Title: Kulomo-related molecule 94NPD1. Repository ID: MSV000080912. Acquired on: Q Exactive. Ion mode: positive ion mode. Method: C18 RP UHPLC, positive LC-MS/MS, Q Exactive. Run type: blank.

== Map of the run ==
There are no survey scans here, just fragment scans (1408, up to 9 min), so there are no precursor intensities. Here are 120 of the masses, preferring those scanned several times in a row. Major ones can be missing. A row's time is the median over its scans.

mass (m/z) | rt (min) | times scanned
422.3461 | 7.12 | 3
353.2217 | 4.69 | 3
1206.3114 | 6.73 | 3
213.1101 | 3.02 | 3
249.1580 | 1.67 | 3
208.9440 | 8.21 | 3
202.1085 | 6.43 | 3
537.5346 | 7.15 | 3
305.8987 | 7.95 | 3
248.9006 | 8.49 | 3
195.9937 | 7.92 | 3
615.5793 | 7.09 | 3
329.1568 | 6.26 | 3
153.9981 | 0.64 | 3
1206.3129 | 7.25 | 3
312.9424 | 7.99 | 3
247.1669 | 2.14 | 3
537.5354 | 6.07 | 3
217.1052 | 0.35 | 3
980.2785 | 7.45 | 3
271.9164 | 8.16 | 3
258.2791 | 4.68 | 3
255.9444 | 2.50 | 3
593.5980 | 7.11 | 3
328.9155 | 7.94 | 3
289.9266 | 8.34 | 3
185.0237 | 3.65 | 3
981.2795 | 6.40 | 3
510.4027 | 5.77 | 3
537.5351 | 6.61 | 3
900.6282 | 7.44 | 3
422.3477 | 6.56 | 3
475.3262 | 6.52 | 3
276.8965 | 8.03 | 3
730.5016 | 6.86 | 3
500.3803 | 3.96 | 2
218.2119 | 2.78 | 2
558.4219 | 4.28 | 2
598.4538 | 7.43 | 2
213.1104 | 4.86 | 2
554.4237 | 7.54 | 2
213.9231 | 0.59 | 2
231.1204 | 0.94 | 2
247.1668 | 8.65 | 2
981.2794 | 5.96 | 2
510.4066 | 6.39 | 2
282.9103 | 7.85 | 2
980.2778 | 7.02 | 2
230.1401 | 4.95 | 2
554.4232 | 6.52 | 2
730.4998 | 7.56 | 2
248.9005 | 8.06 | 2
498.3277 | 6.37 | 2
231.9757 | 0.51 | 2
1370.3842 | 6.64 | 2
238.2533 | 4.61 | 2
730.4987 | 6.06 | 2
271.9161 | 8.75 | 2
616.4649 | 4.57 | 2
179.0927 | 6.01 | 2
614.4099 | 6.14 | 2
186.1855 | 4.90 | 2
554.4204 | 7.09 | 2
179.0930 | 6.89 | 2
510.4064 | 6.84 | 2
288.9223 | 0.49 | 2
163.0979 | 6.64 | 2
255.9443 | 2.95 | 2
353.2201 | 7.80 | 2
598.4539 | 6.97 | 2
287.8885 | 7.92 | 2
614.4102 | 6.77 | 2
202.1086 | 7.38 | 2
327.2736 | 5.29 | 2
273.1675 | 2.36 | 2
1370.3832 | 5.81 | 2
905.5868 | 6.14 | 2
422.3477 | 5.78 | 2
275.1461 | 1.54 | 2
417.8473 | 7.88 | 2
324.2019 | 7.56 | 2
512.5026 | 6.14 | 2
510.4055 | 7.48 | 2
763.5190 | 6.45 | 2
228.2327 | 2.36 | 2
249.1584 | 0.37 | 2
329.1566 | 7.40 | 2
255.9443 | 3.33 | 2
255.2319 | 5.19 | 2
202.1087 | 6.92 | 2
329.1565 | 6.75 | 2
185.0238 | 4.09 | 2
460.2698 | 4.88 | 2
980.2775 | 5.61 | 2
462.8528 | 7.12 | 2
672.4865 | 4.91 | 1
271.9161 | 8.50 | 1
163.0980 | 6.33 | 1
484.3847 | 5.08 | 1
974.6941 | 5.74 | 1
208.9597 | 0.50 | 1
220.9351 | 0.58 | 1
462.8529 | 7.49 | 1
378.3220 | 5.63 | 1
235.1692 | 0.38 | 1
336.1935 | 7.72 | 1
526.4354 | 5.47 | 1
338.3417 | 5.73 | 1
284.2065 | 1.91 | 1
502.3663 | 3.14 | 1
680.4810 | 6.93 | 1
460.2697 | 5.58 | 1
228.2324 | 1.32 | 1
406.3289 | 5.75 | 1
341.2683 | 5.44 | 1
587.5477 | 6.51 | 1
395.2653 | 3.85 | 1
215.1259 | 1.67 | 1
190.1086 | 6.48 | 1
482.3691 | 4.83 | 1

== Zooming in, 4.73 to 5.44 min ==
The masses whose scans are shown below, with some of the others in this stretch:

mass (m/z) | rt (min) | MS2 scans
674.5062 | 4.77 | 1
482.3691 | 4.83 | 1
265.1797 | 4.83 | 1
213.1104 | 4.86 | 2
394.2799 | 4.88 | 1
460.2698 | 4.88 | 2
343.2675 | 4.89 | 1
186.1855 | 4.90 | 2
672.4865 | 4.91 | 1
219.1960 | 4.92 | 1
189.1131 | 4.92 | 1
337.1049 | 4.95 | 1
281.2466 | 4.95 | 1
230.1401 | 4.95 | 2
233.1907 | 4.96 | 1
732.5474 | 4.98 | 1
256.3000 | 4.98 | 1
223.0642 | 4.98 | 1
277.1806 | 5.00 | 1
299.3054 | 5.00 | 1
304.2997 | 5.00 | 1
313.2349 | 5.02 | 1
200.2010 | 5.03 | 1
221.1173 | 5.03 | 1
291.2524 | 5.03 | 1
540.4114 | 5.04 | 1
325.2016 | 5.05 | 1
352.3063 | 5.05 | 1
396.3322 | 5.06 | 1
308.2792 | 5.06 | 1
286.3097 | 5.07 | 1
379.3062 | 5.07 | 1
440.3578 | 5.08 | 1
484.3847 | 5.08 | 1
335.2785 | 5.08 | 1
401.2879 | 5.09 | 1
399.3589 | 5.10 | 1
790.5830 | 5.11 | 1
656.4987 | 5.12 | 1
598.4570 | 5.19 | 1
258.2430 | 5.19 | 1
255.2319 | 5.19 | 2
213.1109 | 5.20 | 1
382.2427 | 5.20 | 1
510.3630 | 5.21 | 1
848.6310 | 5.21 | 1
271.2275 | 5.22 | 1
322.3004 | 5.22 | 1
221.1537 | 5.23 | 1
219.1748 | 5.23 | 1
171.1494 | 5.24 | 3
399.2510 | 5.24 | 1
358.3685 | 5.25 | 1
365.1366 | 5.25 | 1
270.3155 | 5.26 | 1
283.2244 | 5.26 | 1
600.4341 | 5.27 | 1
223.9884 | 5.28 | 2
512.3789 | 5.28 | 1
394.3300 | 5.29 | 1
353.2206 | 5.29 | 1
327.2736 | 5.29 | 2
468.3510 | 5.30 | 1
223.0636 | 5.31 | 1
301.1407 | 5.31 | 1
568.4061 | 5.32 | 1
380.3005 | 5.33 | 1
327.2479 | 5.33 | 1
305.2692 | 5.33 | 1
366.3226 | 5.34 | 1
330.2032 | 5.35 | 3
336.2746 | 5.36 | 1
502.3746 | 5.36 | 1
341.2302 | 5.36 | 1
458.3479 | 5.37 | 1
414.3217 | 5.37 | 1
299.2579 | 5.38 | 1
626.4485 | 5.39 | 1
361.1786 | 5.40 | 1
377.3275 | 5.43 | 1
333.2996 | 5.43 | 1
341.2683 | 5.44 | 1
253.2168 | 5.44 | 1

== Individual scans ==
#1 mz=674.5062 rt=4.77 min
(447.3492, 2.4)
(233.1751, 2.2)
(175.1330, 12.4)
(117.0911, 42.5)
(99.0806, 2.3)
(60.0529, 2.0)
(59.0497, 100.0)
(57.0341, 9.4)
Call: PPG (11), CC(O)COC(C)COC(C)COC(C)COC(C)COC(C)COC(C)COC(C)COC(C)COC(C)COC(C)CO; C33H68O12, [M+NH4]+. No standard was run. Estimated probability 0.94. Likely class: Organooxygen compounds.
Possible structures for C33H68O12 [M+NH4]+ (probability):
  PPG (11), CC(O)COC(C)COC(C)COC(C)COC(C)COC(C)COC(C)COC(C)COC(C)COC(C)COC(C)CO, p=0.94
  other, p=0.06
Annotated peaks:
  m/z 57.0341 C3H5O+
  m/z 59.0497 C3H7O+
  m/z 117.0911 C6H13O2+
  m/z 175.1330 C9H19O3+

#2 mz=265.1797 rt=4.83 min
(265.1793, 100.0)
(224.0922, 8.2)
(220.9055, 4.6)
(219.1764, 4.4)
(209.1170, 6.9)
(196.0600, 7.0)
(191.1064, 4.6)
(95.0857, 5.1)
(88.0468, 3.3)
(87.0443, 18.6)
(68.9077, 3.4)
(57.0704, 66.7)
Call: Likely formula C16H24O3 ([M+H]+, ion C16H25O3+). Estimated probability 0.91.
Possible structures for C16H24O3 [M+H]+ (probability):
  2-(3,5-ditert-butyl-4-hydroxyphenyl)acetic acid, CC(C)(C)c1cc(CC(=O)O)cc(C(C)(C)C)c1O, p=0.17
  Methyl 3,5-di-tert-butyl-4-hydroxybenzoate, COC(=O)c1cc(C(C)(C)C)c(O)c(C(C)(C)C)c1, p=0.13
  other, p=0.70
Annotated peaks:
  m/z 57.0704 C4H9+
  m/z 87.0443 C4H7O2+
  m/z 95.0857 C7H11+
  m/z 191.1064 C12H15O2+ loss of C4H10O
  m/z 209.1170 C12H17O3+ loss of C4H8
  m/z 219.1764 C15H23O+ loss of CH2O2
  m/z 265.1793 precursor

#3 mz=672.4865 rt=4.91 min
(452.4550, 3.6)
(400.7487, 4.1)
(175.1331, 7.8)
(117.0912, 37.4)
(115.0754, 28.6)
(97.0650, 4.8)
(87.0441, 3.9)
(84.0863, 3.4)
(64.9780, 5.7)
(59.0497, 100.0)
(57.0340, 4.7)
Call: Likely formula C33H66O12 ([M+NH4]+, ion C33H70NO12+). Estimated probability 0.96. Likely class: Organooxygen compounds.
Possible structures for C33H66O12 [M+NH4]+ (probability):
  CC(O)COC(C)COC(C)COC(C)COC(C)COC(C)COC(C)COC(C)COC(C)COC(C)COCC1CO1 (in silico), p=0.08
  CC(CO)OCC(C)OCC(C)OCC(C)OCC(C)OCC(C)OCC(C)OCC(C)OCC(C)OCC(C)OCC1CO1 (in silico), p=0.03
  other, p=0.89
Annotated peaks:
  m/z 57.0340 C3H5O+
  m/z 59.0497 C3H7O+
  m/z 97.0650 C6H9O+
  m/z 115.0754 C6H11O2+
  m/z 117.0912 C6H13O2+
  m/z 175.1331 C9H19O3+

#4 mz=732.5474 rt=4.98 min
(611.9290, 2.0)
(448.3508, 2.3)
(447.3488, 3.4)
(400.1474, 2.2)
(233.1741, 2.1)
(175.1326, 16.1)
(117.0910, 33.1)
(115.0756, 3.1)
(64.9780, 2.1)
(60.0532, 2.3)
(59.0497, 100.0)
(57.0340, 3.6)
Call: PPG (12), CC(O)COC(C)COC(C)COC(C)COC(C)COC(C)COC(C)COC(C)COC(C)COC(C)COC(C)COC(C)CO; C36H74O13, [M+NH4]+. No standard was run. Estimated probability 0.94. Likely class: Organooxygen compounds.
Possible structures for C36H74O13 [M+NH4]+ (probability):
  PPG (12), CC(O)COC(C)COC(C)COC(C)COC(C)COC(C)COC(C)COC(C)COC(C)COC(C)COC(C)COC(C)CO, p=0.94
  other, p=0.06
Annotated peaks:
  m/z 59.0497 C3H7O+
  m/z 117.0910 C6H13O2+
  m/z 175.1326 C9H19O3+

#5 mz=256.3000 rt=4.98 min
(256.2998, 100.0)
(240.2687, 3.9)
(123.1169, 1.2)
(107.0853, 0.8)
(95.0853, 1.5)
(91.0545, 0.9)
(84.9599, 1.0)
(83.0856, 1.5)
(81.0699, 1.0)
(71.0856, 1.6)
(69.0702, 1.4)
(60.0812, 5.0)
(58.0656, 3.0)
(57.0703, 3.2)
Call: The ion is C17H38N+. Estimated probability 1.00.
Annotated peaks:
  m/z 57.0703 C4H9+
  m/z 58.0656 C3H8N+
  m/z 60.0812 C3H10N+
  m/z 69.0702 C5H9+
  m/z 71.0856 C5H11+
  m/z 83.0856 C6H11+
  m/z 240.2687 C16H34N+ loss of CH4
  m/z 256.2998 precursor

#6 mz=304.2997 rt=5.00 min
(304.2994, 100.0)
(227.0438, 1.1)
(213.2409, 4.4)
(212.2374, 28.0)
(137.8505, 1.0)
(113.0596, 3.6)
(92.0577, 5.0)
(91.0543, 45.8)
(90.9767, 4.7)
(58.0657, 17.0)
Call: [M]+ of C21H38N: Benzododecinium, CCCCCCCCCCCC[N+](C)(C)Cc1ccccc1, or an isomer much like it. Estimated probability 0.95. Likely class: Benzene and substituted derivatives.
Annotated peaks:
  m/z 58.0657 C3H8N+
  m/z 91.0543 C7H7+
  m/z 212.2374 C14H30N+ loss of C7H8
  m/z 304.2994 precursor

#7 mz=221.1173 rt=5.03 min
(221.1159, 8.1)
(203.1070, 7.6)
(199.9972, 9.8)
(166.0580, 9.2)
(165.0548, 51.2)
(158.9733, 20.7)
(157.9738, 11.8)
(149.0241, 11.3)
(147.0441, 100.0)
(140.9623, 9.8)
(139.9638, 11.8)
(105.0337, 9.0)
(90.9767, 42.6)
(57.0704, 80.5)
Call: Likely formula C13H16O3 ([M+H]+, ion C13H17O3+). Estimated probability 0.96.
Possible structures for C13H16O3 [M+H]+ (probability):
  3-(3-tert-butyl-4-hydroxyphenyl)prop-2-enoic acid, CC(C)(C)c1cc(C=CC(=O)O)ccc1O, p=0.41
  3-(5-tert-butyl-2-hydroxyphenyl)prop-2-enoic acid, CC(C)(C)c1ccc(O)c(C=CC(=O)O)c1, p=0.06
  other, p=0.53
Annotated peaks:
  m/z 57.0704 C4H9+
  m/z 105.0337 C7H5O+
  m/z 147.0441 C9H7O2+ loss of C4H10O
  m/z 149.0241 C8H5O3+ loss of C5H12
  m/z 165.0548 C9H9O3+ loss of C4H8
  m/z 203.1070 C13H15O2+ loss of H2O
  m/z 221.1159 precursor

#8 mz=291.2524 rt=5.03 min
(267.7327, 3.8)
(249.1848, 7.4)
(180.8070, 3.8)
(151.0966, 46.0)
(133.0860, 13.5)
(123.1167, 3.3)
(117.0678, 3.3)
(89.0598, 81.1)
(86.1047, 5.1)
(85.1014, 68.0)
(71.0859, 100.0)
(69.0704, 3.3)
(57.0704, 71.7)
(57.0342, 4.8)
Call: Likely 2-[2-(2-decoxyethoxy)ethoxy]ethanol, CCCCCCCCCCOCCOCCOCCO or a close isomer (C16H34O4, [M+H]+). Estimated probability 0.72. Likely class: Organooxygen compounds.
Annotated peaks:
  m/z 57.0342 C3H5O+
  m/z 57.0704 C4H9+
  m/z 71.0859 C5H11+
  m/z 85.1014 C6H13+
  m/z 151.0966 C6H15O4+

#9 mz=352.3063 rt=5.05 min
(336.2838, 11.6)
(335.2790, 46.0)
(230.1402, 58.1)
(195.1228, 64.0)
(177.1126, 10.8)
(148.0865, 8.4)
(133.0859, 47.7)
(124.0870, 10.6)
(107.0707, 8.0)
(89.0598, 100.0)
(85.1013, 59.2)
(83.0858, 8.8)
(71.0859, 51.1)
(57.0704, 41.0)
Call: The ion is C18H42NO5+. Estimated probability 0.92.
Possible structures for C18H38O5 [M+NH4]+ (probability):
  2-[2-[2-(2-decoxyethoxy)ethoxy]ethoxy]ethanol, CCCCCCCCCCOCCOCCOCCOCCO, p=0.12
  2-[2-[2-[2-(8-methylnonoxy)ethoxy]ethoxy]ethoxy]ethanol, CC(C)CCCCCCCOCCOCCOCCOCCO, p=0.08
  2-[2-[2-[2-(5-methylnonoxy)ethoxy]ethoxy]ethoxy]ethanol, CCCCC(C)CCCCOCCOCCOCCOCCO, p=0.06
  other, p=0.74
Annotated peaks:
  m/z 57.0704 C4H9+
  m/z 71.0859 C5H11+
  m/z 83.0858 C6H11+
  m/z 85.1013 C6H13+
  m/z 107.0707 C4H11O3+
  m/z 195.1228 C8H19O5+
  m/z 335.2790 C18H39O5+ loss of NH3

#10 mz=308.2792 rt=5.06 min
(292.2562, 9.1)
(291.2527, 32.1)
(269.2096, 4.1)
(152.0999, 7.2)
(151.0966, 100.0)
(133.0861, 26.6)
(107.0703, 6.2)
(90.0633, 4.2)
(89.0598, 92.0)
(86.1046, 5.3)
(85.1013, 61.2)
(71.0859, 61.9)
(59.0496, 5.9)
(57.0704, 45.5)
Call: Comes out with scan 8, and together they fit one molecule, C16H34O4, as [M+H]+ there and [M+NH4]+ here. So this ion is probably C16H38NO4+.
Possible structures for C16H34O4 [M+NH4]+ (probability):
  2-[2-(2-decoxyethoxy)ethoxy]ethanol, CCCCCCCCCCOCCOCCOCCO, p=0.49
  2-[2-[2-(8-methylnonoxy)ethoxy]ethoxy]ethanol, CC(C)CCCCCCCOCCOCCOCCO, p=0.14
  2-[2-[2-(3-methylnonoxy)ethoxy]ethoxy]ethanol, CCCCCCC(C)CCOCCOCCOCCO, p=0.06
  2-[2-[2-(7-methylnonoxy)ethoxy]ethoxy]ethanol, CCC(C)CCCCCCOCCOCCOCCO, p=0.04
  other, p=0.27
Annotated peaks:
  m/z 57.0704 C4H9+
  m/z 59.0496 C3H7O+
  m/z 71.0859 C5H11+
  m/z 85.1013 C6H13+
  m/z 107.0703 C4H11O3+
  m/z 151.0966 C6H15O4+
  m/z 291.2527 C16H35O4+ loss of NH3

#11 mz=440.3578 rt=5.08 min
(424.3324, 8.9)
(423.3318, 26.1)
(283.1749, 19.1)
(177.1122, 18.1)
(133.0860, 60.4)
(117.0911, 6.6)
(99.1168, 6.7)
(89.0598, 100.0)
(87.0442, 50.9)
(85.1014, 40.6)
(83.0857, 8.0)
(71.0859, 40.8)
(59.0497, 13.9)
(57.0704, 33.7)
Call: Likely formula C22H46O7 ([M+NH4]+, ion C22H50NO7+). Estimated probability 0.99. Likely class: Organooxygen compounds.
Possible structures for C22H46O7 [M+NH4]+ (probability):
  CCCCCCCCCCOCCOCCOCCOCCOCCOCCO, p=0.44
  CC(C)CCCCCCCOCCOCCOCCOCCOCCOCCO, p=0.07
  other, p=0.49
Annotated peaks:
  m/z 57.0704 C4H9+
  m/z 59.0497 C3H7O+
  m/z 71.0859 C5H11+
  m/z 83.0857 C6H11+
  m/z 85.1014 C6H13+
  m/z 87.0442 C4H7O2+
  m/z 89.0598 C4H9O2+
  m/z 99.1168 C7H15+
  m/z 117.0911 C6H13O2+
  m/z 133.0860 C6H13O3+
  m/z 177.1122 C8H17O4+
  m/z 283.1749 C12H27O7+
  m/z 423.3318 C22H47O7+ loss of NH3

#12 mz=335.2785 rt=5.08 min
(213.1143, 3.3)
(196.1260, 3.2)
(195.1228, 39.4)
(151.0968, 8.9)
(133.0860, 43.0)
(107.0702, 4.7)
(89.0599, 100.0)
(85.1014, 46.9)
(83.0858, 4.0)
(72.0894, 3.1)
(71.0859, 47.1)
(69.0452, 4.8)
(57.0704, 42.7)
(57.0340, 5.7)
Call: [M+H]+ of C18H38O5; a weak lead is 2-[2-[2-(2-decoxyethoxy)ethoxy]ethoxy]ethanol, CCCCCCCCCCOCCOCCOCCOCCO or something close to it. Estimated probability 0.69. Likely class: Organooxygen compounds.
Annotated peaks:
  m/z 57.0340 C3H5O+
  m/z 57.0704 C4H9+
  m/z 71.0859 C5H11+
  m/z 83.0858 C6H11+
  m/z 85.1014 C6H13+
  m/z 107.0702 C4H11O3+
  m/z 151.0968 C6H15O4+
  m/z 195.1228 C8H19O5+

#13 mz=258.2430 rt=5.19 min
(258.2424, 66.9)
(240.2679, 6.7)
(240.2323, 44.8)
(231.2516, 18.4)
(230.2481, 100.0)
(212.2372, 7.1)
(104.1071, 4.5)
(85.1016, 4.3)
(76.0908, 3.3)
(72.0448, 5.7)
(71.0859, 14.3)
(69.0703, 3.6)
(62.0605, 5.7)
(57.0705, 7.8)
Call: Likely formula C15H31NO2 ([M+H]+, ion C15H32NO2+). Estimated probability 0.92. Likely class: Carboxylic acids and derivatives.
Possible structures for C15H31NO2 [M+H]+ (probability):
  CCCCCCCCCCCCN(C=O)CCO (in silico), p=0.20
  other, p=0.80
Annotated peaks:
  m/z 57.0705 C4H9+
  m/z 62.0605 C2H8NO+
  m/z 71.0859 C5H11+
  m/z 72.0448 C3H6NO+
  m/z 85.1016 C6H13+
  m/z 104.1071 C5H14NO+
  m/z 212.2372 C14H30N+ loss of CH2O2
  m/z 230.2481 C14H32NO+ loss of CO
  m/z 240.2323 C15H30NO+ loss of H2O
  m/z 258.2424 precursor

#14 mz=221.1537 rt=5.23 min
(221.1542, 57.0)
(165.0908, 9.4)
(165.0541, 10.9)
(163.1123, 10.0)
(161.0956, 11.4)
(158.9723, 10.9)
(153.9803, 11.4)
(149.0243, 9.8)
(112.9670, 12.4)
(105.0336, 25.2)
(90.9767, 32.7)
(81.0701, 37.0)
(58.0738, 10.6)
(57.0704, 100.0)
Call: Likely formula C14H20O2 ([M+H]+, ion C14H21O2+). Estimated probability 0.92.
Annotated peaks:
  m/z 57.0704 C4H9+
  m/z 81.0701 C6H9+
  m/z 105.0336 C7H5O+
  m/z 161.0956 C11H13O+ loss of C3H8O
  m/z 163.1123 C11H15O+ loss of C3H6O
  m/z 165.0908 C10H13O2+ loss of C4H8
  m/z 221.1542 precursor

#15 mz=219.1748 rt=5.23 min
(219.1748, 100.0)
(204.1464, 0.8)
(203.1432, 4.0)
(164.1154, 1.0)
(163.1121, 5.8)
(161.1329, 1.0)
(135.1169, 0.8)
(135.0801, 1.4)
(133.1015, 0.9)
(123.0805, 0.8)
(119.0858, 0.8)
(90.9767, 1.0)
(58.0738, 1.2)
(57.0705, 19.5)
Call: Likely formula C15H22O ([M+H]+, ion C15H23O+). Estimated probability 0.94.
Possible structures (probability):
  3,5-Di-tert-butylbenzaldehyde, CC(C)(C)c1cc(C=O)cc(C(C)(C)C)c1 as [M+H]+, p=0.35
  3,5-Di-tert-butyl-4-hydroxybenzyl alcohol, CC(C)(C)c1cc(CO)cc(C(C)(C)C)c1O as [M+H-H2O]+, p=0.08
  other, p=0.57
Annotated peaks:
  m/z 57.0705 C4H9+
  m/z 119.0858 C9H11+
  m/z 123.0805 C8H11O+ loss of C7H12
  m/z 133.1015 C10H13+ loss of C5H10O
  m/z 135.0801 C9H11O+ loss of C6H12
  m/z 135.1169 C10H15+ loss of C5H8O
  m/z 161.1329 C12H17+ loss of C3H6O
  m/z 163.1121 C11H15O+ loss of C4H8
  m/z 203.1432 C14H19O+ loss of CH4
  m/z 219.1748 precursor

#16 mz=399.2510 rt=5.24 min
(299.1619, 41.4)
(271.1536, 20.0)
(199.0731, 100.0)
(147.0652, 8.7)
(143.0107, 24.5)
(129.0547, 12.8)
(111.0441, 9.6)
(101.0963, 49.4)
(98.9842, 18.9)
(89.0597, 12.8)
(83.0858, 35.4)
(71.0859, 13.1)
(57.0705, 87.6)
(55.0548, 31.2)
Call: Tri(butoxyethyl)phosphate, CCCCOCCOP(=O)(OCCOCCCC)OCCOCCCC; C18H39O7P, [M+H]+. No standard was run. Estimated probability 0.94. Likely class: Organic phosphoric acids and derivatives.
Possible structures for C18H39O7P [M+H]+ (probability):
  Tri(butoxyethyl)phosphate, CCCCOCCOP(=O)(OCCOCCCC)OCCOCCCC, p=0.94
  other, p=0.06
Annotated peaks:
  m/z 55.0548 C4H7+
  m/z 57.0705 C4H9+ (piece *CCCC)
  m/z 71.0859 C5H11+
  m/z 83.0858 C6H11+
  m/z 89.0597 C4H9O2+
  m/z 98.9842 H4O4P+
  m/z 101.0963 C6H13O+ (piece *CCOCCCC)
  m/z 111.0441 C6H7O2+
  m/z 129.0547 C6H9O3+
  m/z 143.0107 C2H8O5P+
  m/z 147.0652 C6H11O4+
  m/z 199.0731 C6H16O5P+
  m/z 299.1619 C12H28O6P+ (piece *OP(=O)(OCCOCCCC)OCCOCCCC)

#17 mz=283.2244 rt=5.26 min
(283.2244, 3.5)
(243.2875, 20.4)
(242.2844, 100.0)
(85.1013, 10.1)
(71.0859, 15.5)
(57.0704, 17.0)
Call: By mass alone: 85.1013 C6H13+, 71.0859 C5H11+, 57.0704 C4H9+.

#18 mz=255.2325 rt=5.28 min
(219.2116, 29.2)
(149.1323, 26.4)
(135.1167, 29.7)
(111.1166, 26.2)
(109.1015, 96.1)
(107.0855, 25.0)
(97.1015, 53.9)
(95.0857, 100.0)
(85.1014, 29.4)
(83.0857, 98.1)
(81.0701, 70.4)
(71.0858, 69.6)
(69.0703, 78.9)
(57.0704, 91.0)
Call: The ion is C16H31O2+. Estimated probability 1.00.
Annotated peaks:
  m/z 57.0704 C4H9+
  m/z 69.0703 C5H9+
  m/z 71.0858 C5H11+
  m/z 81.0701 C6H9+
  m/z 83.0857 C6H11+
  m/z 85.1014 C6H13+
  m/z 95.0857 C7H11+
  m/z 97.1015 C7H13+
  m/z 107.0855 C8H11+
  m/z 109.1015 C8H13+
  m/z 111.1166 C8H15+
  m/z 135.1167 C10H15+
  m/z 219.2116 C16H27+ loss of 2 H2O

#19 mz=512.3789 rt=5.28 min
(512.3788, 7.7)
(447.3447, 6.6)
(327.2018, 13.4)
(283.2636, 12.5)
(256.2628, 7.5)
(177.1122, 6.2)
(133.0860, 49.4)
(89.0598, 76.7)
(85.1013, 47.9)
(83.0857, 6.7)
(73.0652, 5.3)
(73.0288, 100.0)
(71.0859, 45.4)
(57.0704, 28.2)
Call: Likely formula C25H50O9 ([M+NH4]+, ion C25H54NO9+). Estimated probability 0.91.
Possible structures for C25H50O9 [M+NH4]+ (probability):
  CCCCCCCCCCOCCOCCOCCOCCOCCOCCOCCOC=O (in silico), p=0.16
  other, p=0.84
Annotated peaks:
  m/z 57.0704 C4H9+
  m/z 71.0859 C5H11+
  m/z 73.0288 C3H5O2+
  m/z 73.0652 C4H9O+
  m/z 83.0857 C6H11+
  m/z 85.1013 C6H13+
  m/z 89.0598 C4H9O2+
  m/z 133.0860 C6H13O3+
  m/z 177.1122 C8H17O4+
  m/z 256.2628 C16H34NO+
  m/z 327.2018 C14H31O8+
  m/z 512.3788 precursor

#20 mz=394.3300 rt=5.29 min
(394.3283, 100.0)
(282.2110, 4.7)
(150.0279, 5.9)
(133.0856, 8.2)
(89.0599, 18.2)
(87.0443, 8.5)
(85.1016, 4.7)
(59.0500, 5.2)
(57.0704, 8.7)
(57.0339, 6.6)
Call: The ion is C22H45NNaO3+. This ion alone may not settle the call. Estimated probability 0.92.
Annotated peaks:
  m/z 57.0339 C3H5O+
  m/z 57.0704 C4H9+
  m/z 59.0500 C3H7O+
  m/z 85.1016 C6H13+
  m/z 87.0443 C4H7O2+
  m/z 394.3283 precursor

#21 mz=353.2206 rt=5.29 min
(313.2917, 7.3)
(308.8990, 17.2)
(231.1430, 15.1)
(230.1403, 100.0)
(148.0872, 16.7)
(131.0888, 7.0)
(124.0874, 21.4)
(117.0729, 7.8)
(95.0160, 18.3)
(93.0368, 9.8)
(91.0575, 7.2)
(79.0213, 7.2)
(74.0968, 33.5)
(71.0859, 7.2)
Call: Reads as magnesium adduct ion (MgC13H35N3O4S+). This scan alone may not settle the call. Estimated probability 0.67.

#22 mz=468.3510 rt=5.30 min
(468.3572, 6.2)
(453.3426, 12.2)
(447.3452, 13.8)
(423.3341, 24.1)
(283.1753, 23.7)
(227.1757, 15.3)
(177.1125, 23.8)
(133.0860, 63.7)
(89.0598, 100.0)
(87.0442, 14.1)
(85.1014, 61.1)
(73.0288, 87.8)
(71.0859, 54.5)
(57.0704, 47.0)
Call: Likely formula C23H46O8 ([M+NH4]+, ion C23H50NO8+). Estimated probability 0.81.
Possible structures for C23H46O8 [M+NH4]+ (probability):
  CCCCCCCCCCOCCOCCOCCOCCOCCOCCOC=O (in silico), p=0.19
  other, p=0.81
Annotated peaks:
  m/z 57.0704 C4H9+
  m/z 71.0859 C5H11+
  m/z 73.0288 C3H5O2+
  m/z 85.1014 C6H13+
  m/z 87.0442 C4H7O2+
  m/z 89.0598 C4H9O2+
  m/z 133.0860 C6H13O3+
  m/z 177.1125 C8H17O4+
  m/z 283.1753 C12H27O7+
  m/z 423.3341 C22H47O7+ loss of CH3NO
  m/z 468.3572 precursor

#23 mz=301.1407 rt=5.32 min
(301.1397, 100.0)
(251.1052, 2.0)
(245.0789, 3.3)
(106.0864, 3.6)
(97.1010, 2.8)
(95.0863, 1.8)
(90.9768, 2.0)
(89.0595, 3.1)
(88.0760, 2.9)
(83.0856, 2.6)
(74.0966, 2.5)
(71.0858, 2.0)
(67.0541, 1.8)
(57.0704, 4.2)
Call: Ion formula probably C16H22NaO4+. This scan alone may not settle the call. Estimated probability 0.68.
Annotated peaks:
  m/z 57.0704 C4H9+
  m/z 67.0541 C5H7+
  m/z 71.0858 C5H11+
  m/z 83.0856 C6H11+
  m/z 95.0863 C7H11+
  m/z 97.1010 C7H13+
  m/z 245.0789 C12H14NaO4+ loss of C4H8
  m/z 301.1397 precursor

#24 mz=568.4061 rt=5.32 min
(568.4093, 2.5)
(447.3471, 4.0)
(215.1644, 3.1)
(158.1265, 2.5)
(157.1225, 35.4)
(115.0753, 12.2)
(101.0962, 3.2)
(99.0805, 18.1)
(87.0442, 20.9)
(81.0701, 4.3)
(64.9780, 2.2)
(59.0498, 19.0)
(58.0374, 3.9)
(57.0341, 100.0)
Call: Likely formula C28H54O10 ([M+NH4]+, ion C28H58NO10+). Estimated probability 0.85.
Annotated peaks:
  m/z 57.0341 C3H5O+
  m/z 59.0498 C3H7O+
  m/z 81.0701 C6H9+
  m/z 87.0442 C4H7O2+
  m/z 99.0805 C6H11O+
  m/z 115.0753 C6H11O2+
  m/z 157.1225 C9H17O2+
  m/z 568.4093 precursor

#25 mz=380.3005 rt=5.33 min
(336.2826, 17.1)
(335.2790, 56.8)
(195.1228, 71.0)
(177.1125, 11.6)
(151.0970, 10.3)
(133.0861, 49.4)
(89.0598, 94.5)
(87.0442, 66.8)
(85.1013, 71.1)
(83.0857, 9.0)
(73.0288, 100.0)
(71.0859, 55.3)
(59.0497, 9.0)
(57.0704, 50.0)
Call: Likely formula C19H38O6 ([M+NH4]+, ion C19H42NO6+). Estimated probability 0.97.
Possible structures for C19H38O6 [M+NH4]+ (probability):
  CCCCCCCCCCOCCOCCOCCOCCOC=O (in silico), p=0.18
  other, p=0.82
Annotated peaks:
  m/z 57.0704 C4H9+
  m/z 59.0497 C3H7O+
  m/z 71.0859 C5H11+
  m/z 73.0288 C3H5O2+
  m/z 83.0857 C6H11+
  m/z 85.1013 C6H13+
  m/z 87.0442 C4H7O2+
  m/z 89.0598 C4H9O2+
  m/z 133.0861 C6H13O3+
  m/z 151.0970 C6H15O4+
  m/z 177.1125 C8H17O4+
  m/z 195.1228 C8H19O5+
  m/z 335.2790 C18H39O5+ loss of CH3NO

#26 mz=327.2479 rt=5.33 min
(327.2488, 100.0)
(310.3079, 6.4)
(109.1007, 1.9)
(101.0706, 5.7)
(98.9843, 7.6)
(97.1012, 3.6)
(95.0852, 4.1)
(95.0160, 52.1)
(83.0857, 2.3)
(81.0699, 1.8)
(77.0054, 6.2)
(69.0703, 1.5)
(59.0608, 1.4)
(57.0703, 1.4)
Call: The ion is C17H36NaO4+. This ion alone may not settle the call.

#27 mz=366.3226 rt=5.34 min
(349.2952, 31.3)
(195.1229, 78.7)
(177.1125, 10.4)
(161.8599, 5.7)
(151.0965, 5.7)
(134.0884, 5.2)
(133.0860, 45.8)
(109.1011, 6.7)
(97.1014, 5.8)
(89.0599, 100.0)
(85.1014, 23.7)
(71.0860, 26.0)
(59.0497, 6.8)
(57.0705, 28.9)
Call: Likely formula C19H40O5 ([M+NH4]+, ion C19H44NO5+). Estimated probability 0.98. Likely class: Organooxygen compounds.
Possible structures for C19H40O5 [M+NH4]+ (probability):
  2-[2-[2-(2-undecoxyethoxy)ethoxy]ethoxy]ethanol, CCCCCCCCCCCOCCOCCOCCOCCO, p=0.50
  2-[2-[2-[2-(9-methyldecoxy)ethoxy]ethoxy]ethoxy]ethanol, CC(C)CCCCCCCCOCCOCCOCCOCCO, p=0.04
  other, p=0.46
Annotated peaks:
  m/z 57.0705 C4H9+
  m/z 59.0497 C3H7O+
  m/z 71.0860 C5H11+
  m/z 85.1014 C6H13+
  m/z 97.1014 C7H13+
  m/z 109.1011 C8H13+
  m/z 151.0965 C6H15O4+
  m/z 195.1229 C8H19O5+
  m/z 349.2952 C19H41O5+ loss of NH3

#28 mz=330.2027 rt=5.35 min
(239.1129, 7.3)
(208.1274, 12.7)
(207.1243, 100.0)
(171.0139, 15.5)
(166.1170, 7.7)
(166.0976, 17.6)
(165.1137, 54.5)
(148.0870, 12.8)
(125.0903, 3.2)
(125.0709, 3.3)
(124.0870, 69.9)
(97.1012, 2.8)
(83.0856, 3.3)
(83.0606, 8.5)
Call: By mass alone: 83.0606 C4H7N2+. Ranked ion formulas (unconfirmed): C15H28N3O5+, score 0.10.

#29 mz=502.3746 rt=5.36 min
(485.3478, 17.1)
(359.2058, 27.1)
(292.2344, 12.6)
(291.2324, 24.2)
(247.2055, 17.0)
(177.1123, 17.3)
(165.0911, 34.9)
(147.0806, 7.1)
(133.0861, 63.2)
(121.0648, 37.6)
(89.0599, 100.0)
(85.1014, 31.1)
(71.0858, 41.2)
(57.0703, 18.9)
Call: Likely formula C27H48O7 ([M+NH4]+, ion C27H52NO7+). Estimated probability 0.97. Likely class: Benzene and substituted derivatives.
Possible structures for C27H48O7 [M+NH4]+ (probability):
  CCCCCCC(C)(C)c1ccc(OCCOCCOCCOCCOCCOCCO)cc1, p=0.21
  CCCCCCCCCc1ccc(OCCOCCOCCOCCOCCOCCO)cc1, p=0.14
  other, p=0.65
Annotated peaks:
  m/z 57.0703 C4H9+
  m/z 71.0858 C5H11+
  m/z 85.1014 C6H13+
  m/z 121.0648 C8H9O+
  m/z 147.0806 C10H11O+
  m/z 165.0911 C10H13O2+
  m/z 247.2055 C17H27O+
  m/z 359.2058 C18H31O7+
  m/z 485.3478 C27H49O7+ loss of NH3

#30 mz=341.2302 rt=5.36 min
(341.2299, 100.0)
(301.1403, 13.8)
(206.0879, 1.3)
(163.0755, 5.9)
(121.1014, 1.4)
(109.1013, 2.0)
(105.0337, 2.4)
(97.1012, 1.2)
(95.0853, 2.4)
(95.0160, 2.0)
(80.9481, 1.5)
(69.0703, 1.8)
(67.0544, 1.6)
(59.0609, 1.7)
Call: The ion is C17H34NaO5+. This ion alone may not settle the call.

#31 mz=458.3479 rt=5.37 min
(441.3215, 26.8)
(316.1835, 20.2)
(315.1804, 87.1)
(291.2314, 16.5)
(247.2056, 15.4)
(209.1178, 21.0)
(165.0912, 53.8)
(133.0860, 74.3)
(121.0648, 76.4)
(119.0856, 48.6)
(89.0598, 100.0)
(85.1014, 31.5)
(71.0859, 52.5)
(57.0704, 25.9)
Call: Likely formula C25H44O6 ([M+NH4]+, ion C25H48NO6+). Estimated probability 0.97. Likely class: Benzene and substituted derivatives.
Possible structures for C25H44O6 [M+NH4]+ (probability):
  CCCCCCC(C)(C)c1ccc(OCCOCCOCCOCCOCCO)cc1, p=0.28
  CCCCCCCCCc1ccc(OCCOCCOCCOCCOCCO)cc1, p=0.14
  other, p=0.58
Annotated peaks:
  m/z 57.0704 C4H9+
  m/z 71.0859 C5H11+
  m/z 85.1014 C6H13+
  m/z 119.0856 C9H11+
  m/z 121.0648 C8H9O+
  m/z 165.0912 C10H13O2+
  m/z 209.1178 C12H17O3+
  m/z 247.2056 C17H27O+
  m/z 315.1804 C16H27O6+
  m/z 441.3215 C25H45O6+ loss of NH3

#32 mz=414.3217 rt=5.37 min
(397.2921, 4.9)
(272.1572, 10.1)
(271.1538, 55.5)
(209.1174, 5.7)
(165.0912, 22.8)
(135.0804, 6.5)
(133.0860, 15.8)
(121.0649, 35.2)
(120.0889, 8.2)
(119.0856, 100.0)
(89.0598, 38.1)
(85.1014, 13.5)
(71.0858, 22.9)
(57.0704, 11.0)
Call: [M+NH4]+ of C23H40O5; a weak lead is nonoxynol 4, CCCCCCCCCc1ccc(OCCOCCOCCOCCO)cc1 or something close to it. Estimated probability 0.51.
Annotated peaks:
  m/z 57.0704 C4H9+
  m/z 71.0858 C5H11+
  m/z 85.1014 C6H13+
  m/z 119.0856 C9H11+
  m/z 121.0649 C8H9O+
  m/z 135.0804 C9H11O+
  m/z 165.0912 C10H13O2+
  m/z 209.1174 C12H17O3+
  m/z 271.1538 C14H23O5+
  m/z 397.2921 C23H41O5+ loss of NH3

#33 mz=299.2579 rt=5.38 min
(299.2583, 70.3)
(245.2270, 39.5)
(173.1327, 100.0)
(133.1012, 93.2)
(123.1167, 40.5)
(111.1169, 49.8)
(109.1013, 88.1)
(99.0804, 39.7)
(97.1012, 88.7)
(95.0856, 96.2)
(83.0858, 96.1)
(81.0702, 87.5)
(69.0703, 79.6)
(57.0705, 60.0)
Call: The ion is C18H35O3+. Estimated probability 1.00.
Annotated peaks:
  m/z 57.0705 C4H9+
  m/z 69.0703 C5H9+
  m/z 81.0702 C6H9+
  m/z 83.0858 C6H11+
  m/z 95.0856 C7H11+
  m/z 97.1012 C7H13+
  m/z 99.0804 C6H11O+
  m/z 109.1013 C8H13+
  m/z 111.1169 C8H15+
  m/z 123.1167 C9H15+
  m/z 133.1012 C10H13+
  m/z 245.2270 C18H29+ loss of 3 H2O
  m/z 299.2583 precursor

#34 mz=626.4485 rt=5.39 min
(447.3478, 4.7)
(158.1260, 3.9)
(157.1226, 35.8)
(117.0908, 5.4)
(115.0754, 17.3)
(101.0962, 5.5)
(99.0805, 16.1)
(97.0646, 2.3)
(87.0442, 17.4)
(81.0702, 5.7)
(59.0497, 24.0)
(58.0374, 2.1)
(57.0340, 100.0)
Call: Likely formula C31H60O11 ([M+NH4]+, ion C31H64NO11+). Estimated probability 0.87.
Annotated peaks:
  m/z 57.0340 C3H5O+
  m/z 59.0497 C3H7O+
  m/z 81.0702 C6H9+
  m/z 87.0442 C4H7O2+
  m/z 99.0805 C6H11O+
  m/z 101.0962 C6H13O+
  m/z 115.0754 C6H11O2+
  m/z 117.0908 C6H13O2+
  m/z 157.1226 C9H17O2+
  m/z 447.3478 C28H47O4+

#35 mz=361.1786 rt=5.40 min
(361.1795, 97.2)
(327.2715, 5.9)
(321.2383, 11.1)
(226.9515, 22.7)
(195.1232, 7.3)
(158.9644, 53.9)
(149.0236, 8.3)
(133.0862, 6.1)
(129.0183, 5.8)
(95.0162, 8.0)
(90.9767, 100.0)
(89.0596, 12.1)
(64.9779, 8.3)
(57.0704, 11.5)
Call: By mass alone: 89.0596 C4H9O2+, 57.0704 C4H9+.

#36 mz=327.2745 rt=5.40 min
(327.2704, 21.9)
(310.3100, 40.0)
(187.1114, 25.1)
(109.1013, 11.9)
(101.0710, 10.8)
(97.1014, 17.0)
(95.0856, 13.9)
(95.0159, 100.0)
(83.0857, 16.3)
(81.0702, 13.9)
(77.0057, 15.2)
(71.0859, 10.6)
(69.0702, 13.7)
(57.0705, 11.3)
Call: By mass alone: 101.0710 C4H9N2O+, 97.1014 C7H13+, 83.0857 C6H11+, 81.0702 C6H9+, 71.0859 C5H11+, 69.0702 C5H9+, 57.0705 C4H9+.

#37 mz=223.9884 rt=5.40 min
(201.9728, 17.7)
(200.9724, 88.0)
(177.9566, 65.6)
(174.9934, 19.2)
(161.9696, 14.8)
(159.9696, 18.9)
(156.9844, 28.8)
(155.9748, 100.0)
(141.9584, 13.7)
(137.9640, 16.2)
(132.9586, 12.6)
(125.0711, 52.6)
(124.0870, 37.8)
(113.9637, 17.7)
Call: Reads as inorganic or metal-containing ion. Estimated probability 0.80.

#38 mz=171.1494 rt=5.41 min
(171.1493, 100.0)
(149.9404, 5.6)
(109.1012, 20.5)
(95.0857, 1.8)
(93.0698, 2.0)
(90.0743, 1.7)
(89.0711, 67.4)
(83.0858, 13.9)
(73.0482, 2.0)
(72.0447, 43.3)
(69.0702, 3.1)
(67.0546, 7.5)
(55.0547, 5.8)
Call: [M+H]+ of C9H18N2O; a weak lead is 3-Cyclohexyl-1,1-dimethylurea, CN(C)C(=O)NC1CCCCC1 or something close to it. Estimated probability 0.55.
Possible structures for C9H18N2O [M+H]+ (probability):
  3-Cyclohexyl-1,1-dimethylurea, CN(C)C(=O)NC1CCCCC1, p=0.42
  other, p=0.58
Annotated peaks:
  m/z 55.0547 C4H7+
  m/z 67.0546 C5H7+
  m/z 69.0702 C5H9+
  m/z 72.0447 C3H6NO+ loss of C6H13N
  m/z 83.0858 C6H11+ loss of C3H8N2O
  m/z 89.0711 C3H9N2O+ loss of C6H10
  m/z 109.1012 C8H13+ loss of CH6N2O
  m/z 171.1493 precursor

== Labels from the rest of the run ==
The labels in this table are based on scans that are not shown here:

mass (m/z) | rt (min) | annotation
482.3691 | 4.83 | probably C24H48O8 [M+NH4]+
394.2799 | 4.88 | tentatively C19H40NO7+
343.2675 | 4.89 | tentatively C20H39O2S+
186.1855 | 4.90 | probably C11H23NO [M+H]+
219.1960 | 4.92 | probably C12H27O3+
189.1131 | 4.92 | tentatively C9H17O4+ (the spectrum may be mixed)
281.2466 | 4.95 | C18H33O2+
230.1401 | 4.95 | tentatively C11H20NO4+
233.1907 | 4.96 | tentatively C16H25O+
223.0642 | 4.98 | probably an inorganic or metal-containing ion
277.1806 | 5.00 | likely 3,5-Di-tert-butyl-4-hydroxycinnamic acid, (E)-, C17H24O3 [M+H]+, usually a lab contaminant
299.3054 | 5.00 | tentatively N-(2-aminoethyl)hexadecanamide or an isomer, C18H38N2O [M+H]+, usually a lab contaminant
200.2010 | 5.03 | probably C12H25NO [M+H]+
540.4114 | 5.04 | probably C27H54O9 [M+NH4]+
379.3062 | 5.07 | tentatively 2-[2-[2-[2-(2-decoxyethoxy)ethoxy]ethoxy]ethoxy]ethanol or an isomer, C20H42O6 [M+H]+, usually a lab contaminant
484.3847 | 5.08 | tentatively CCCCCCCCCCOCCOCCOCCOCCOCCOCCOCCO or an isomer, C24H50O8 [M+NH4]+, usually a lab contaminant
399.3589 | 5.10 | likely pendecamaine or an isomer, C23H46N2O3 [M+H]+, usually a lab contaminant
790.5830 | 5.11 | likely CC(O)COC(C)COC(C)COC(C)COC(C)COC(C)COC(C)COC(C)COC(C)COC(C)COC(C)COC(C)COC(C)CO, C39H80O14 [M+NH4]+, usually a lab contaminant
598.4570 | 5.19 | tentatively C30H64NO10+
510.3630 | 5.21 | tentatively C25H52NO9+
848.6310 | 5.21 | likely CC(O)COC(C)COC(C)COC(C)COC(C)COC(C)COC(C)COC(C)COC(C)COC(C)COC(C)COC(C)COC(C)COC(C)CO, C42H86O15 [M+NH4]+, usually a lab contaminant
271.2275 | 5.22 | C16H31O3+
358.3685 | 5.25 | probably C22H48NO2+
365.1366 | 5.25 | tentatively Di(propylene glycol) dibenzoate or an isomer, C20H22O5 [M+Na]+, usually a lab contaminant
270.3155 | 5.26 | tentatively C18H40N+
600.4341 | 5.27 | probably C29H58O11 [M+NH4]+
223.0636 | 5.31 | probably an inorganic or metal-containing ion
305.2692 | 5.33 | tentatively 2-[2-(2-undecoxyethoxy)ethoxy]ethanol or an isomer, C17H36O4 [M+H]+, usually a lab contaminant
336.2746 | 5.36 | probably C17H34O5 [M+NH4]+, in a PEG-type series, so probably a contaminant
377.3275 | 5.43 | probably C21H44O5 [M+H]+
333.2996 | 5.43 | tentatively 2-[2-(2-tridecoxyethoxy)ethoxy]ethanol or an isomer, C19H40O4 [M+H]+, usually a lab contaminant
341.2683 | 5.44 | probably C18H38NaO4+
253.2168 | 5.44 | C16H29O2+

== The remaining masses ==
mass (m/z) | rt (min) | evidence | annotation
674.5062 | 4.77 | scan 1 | PPG (11), C33H68O12 [M+NH4]+, usually a lab contaminant
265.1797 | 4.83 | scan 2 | probably C16H24O3 [M+H]+
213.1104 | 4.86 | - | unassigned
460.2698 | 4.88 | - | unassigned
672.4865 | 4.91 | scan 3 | probably C33H66O12 [M+NH4]+
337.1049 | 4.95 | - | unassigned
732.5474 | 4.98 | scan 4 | PPG (12), C36H74O13 [M+NH4]+, usually a lab contaminant
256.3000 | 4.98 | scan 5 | C17H38N+
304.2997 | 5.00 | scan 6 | Benzododecinium or an isomer, C21H38N [M]+, usually a lab contaminant
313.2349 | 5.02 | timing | probably [M+Na]+ of the molecule that gives 291.2524 (likely 2-[2-(2-decoxyethoxy)ethoxy]ethanol or an isomer), usually a lab contaminant
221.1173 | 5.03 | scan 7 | probably C13H16O3 [M+H]+
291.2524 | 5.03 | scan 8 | likely 2-[2-(2-decoxyethoxy)ethoxy]ethanol or an isomer, C16H34O4 [M+H]+, usually a lab contaminant
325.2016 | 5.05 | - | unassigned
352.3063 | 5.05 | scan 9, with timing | probably [M+NH4]+ of the molecule that gives 335.2785 (C18H38O5), usually a lab contaminant
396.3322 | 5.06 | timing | probably [M+NH4]+ of the molecule that gives 379.3062 (C20H42O6), usually a lab contaminant
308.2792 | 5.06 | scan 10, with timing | probably [M+NH4]+ of the molecule that gives 291.2524 (likely 2-[2-(2-decoxyethoxy)ethoxy]ethanol or an isomer), usually a lab contaminant
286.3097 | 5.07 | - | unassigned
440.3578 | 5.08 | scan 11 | probably C22H46O7 [M+NH4]+, in a PEG-type series, so probably a contaminant
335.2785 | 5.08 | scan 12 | tentatively 2-[2-[2-(2-decoxyethoxy)ethoxy]ethoxy]ethanol or an isomer, C18H38O5 [M+H]+, usually a lab contaminant
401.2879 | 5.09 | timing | probably [M+Na]+ of the molecule that gives 379.3062 (C20H42O6), usually a lab contaminant
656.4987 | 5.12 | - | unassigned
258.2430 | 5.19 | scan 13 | probably C15H31NO2 [M+H]+
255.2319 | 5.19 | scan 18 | C16H31O2+
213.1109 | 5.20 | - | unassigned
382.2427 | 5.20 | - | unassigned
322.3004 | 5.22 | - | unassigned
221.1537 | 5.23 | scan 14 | probably C14H20O2 [M+H]+
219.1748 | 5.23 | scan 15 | probably C15H22O [M+H]+
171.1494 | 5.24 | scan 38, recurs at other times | tentatively 3-Cyclohexyl-1,1-dimethylurea or an isomer, C9H18N2O [M+H]+ (perhaps background, or a peak's tail)
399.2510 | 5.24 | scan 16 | Tri(butoxyethyl)phosphate, C18H39O7P [M+H]+, usually a lab contaminant
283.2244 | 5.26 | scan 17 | unassigned
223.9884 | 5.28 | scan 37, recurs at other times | probably an inorganic or metal-containing ion (perhaps background, or a peak's tail)
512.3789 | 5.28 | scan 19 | probably C25H50O9 [M+NH4]+, in a PEG-type series, so probably a contaminant
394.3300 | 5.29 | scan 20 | probably C22H45NNaO3+
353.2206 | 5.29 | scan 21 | probably a magnesium adduct ion
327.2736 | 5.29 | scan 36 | unassigned
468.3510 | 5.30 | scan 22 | probably C23H46O8 [M+NH4]+, in a PEG-type series, so probably a contaminant
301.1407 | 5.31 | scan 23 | tentatively C16H22NaO4+
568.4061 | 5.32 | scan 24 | probably C28H54O10 [M+NH4]+
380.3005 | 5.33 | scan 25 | probably C19H38O6 [M+NH4]+, in a PEG-type series, so probably a contaminant
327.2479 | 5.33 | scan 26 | probably C17H36NaO4+
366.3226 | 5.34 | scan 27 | probably C19H40O5 [M+NH4]+
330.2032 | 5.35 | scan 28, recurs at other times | unassigned (perhaps background, or a peak's tail)
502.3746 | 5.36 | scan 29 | probably C27H48O7 [M+NH4]+
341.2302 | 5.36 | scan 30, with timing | probably [M+Na]+ of the molecule that gives 336.2746 (C17H34O5), in a PEG-type series, so probably a contaminant
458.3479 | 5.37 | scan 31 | probably C25H44O6 [M+NH4]+
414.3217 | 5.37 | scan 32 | tentatively nonoxynol 4 or an isomer, C23H40O5 [M+NH4]+, usually a lab contaminant
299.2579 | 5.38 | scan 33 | C18H35O3+
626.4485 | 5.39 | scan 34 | probably C31H60O11 [M+NH4]+
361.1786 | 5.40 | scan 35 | unassigned

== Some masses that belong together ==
- At 5.03 min, 3 masses probably come from one molecule, likely 2-[2-(2-decoxyethoxy)ethoxy]ethanol or an isomer (C16H34O4), usually a lab contaminant: 291.2524 [M+H]+, 313.2349 [M+Na]+ and 308.2792 [M+NH4]+.
- At 5.07 min, 3 masses probably come from one molecule, tentatively 2-[2-[2-[2-(2-decoxyethoxy)ethoxy]ethoxy]ethoxy]ethanol or an isomer (C20H42O6), usually a lab contaminant: 379.3062 [M+H]+, 401.2879 [M+Na]+ and 396.3322 [M+NH4]+.
- At 5.08 min, 2 masses probably come from one molecule, tentatively 2-[2-[2-(2-decoxyethoxy)ethoxy]ethoxy]ethanol or an isomer (C18H38O5), usually a lab contaminant: 335.2785 [M+H]+ and 352.3063 [M+NH4]+.
- At 5.36 min, 2 masses probably come from one molecule, C17H34O5, in a PEG-type series, so probably a contaminant: 336.2746 [M+NH4]+ and 341.2302 [M+Na]+.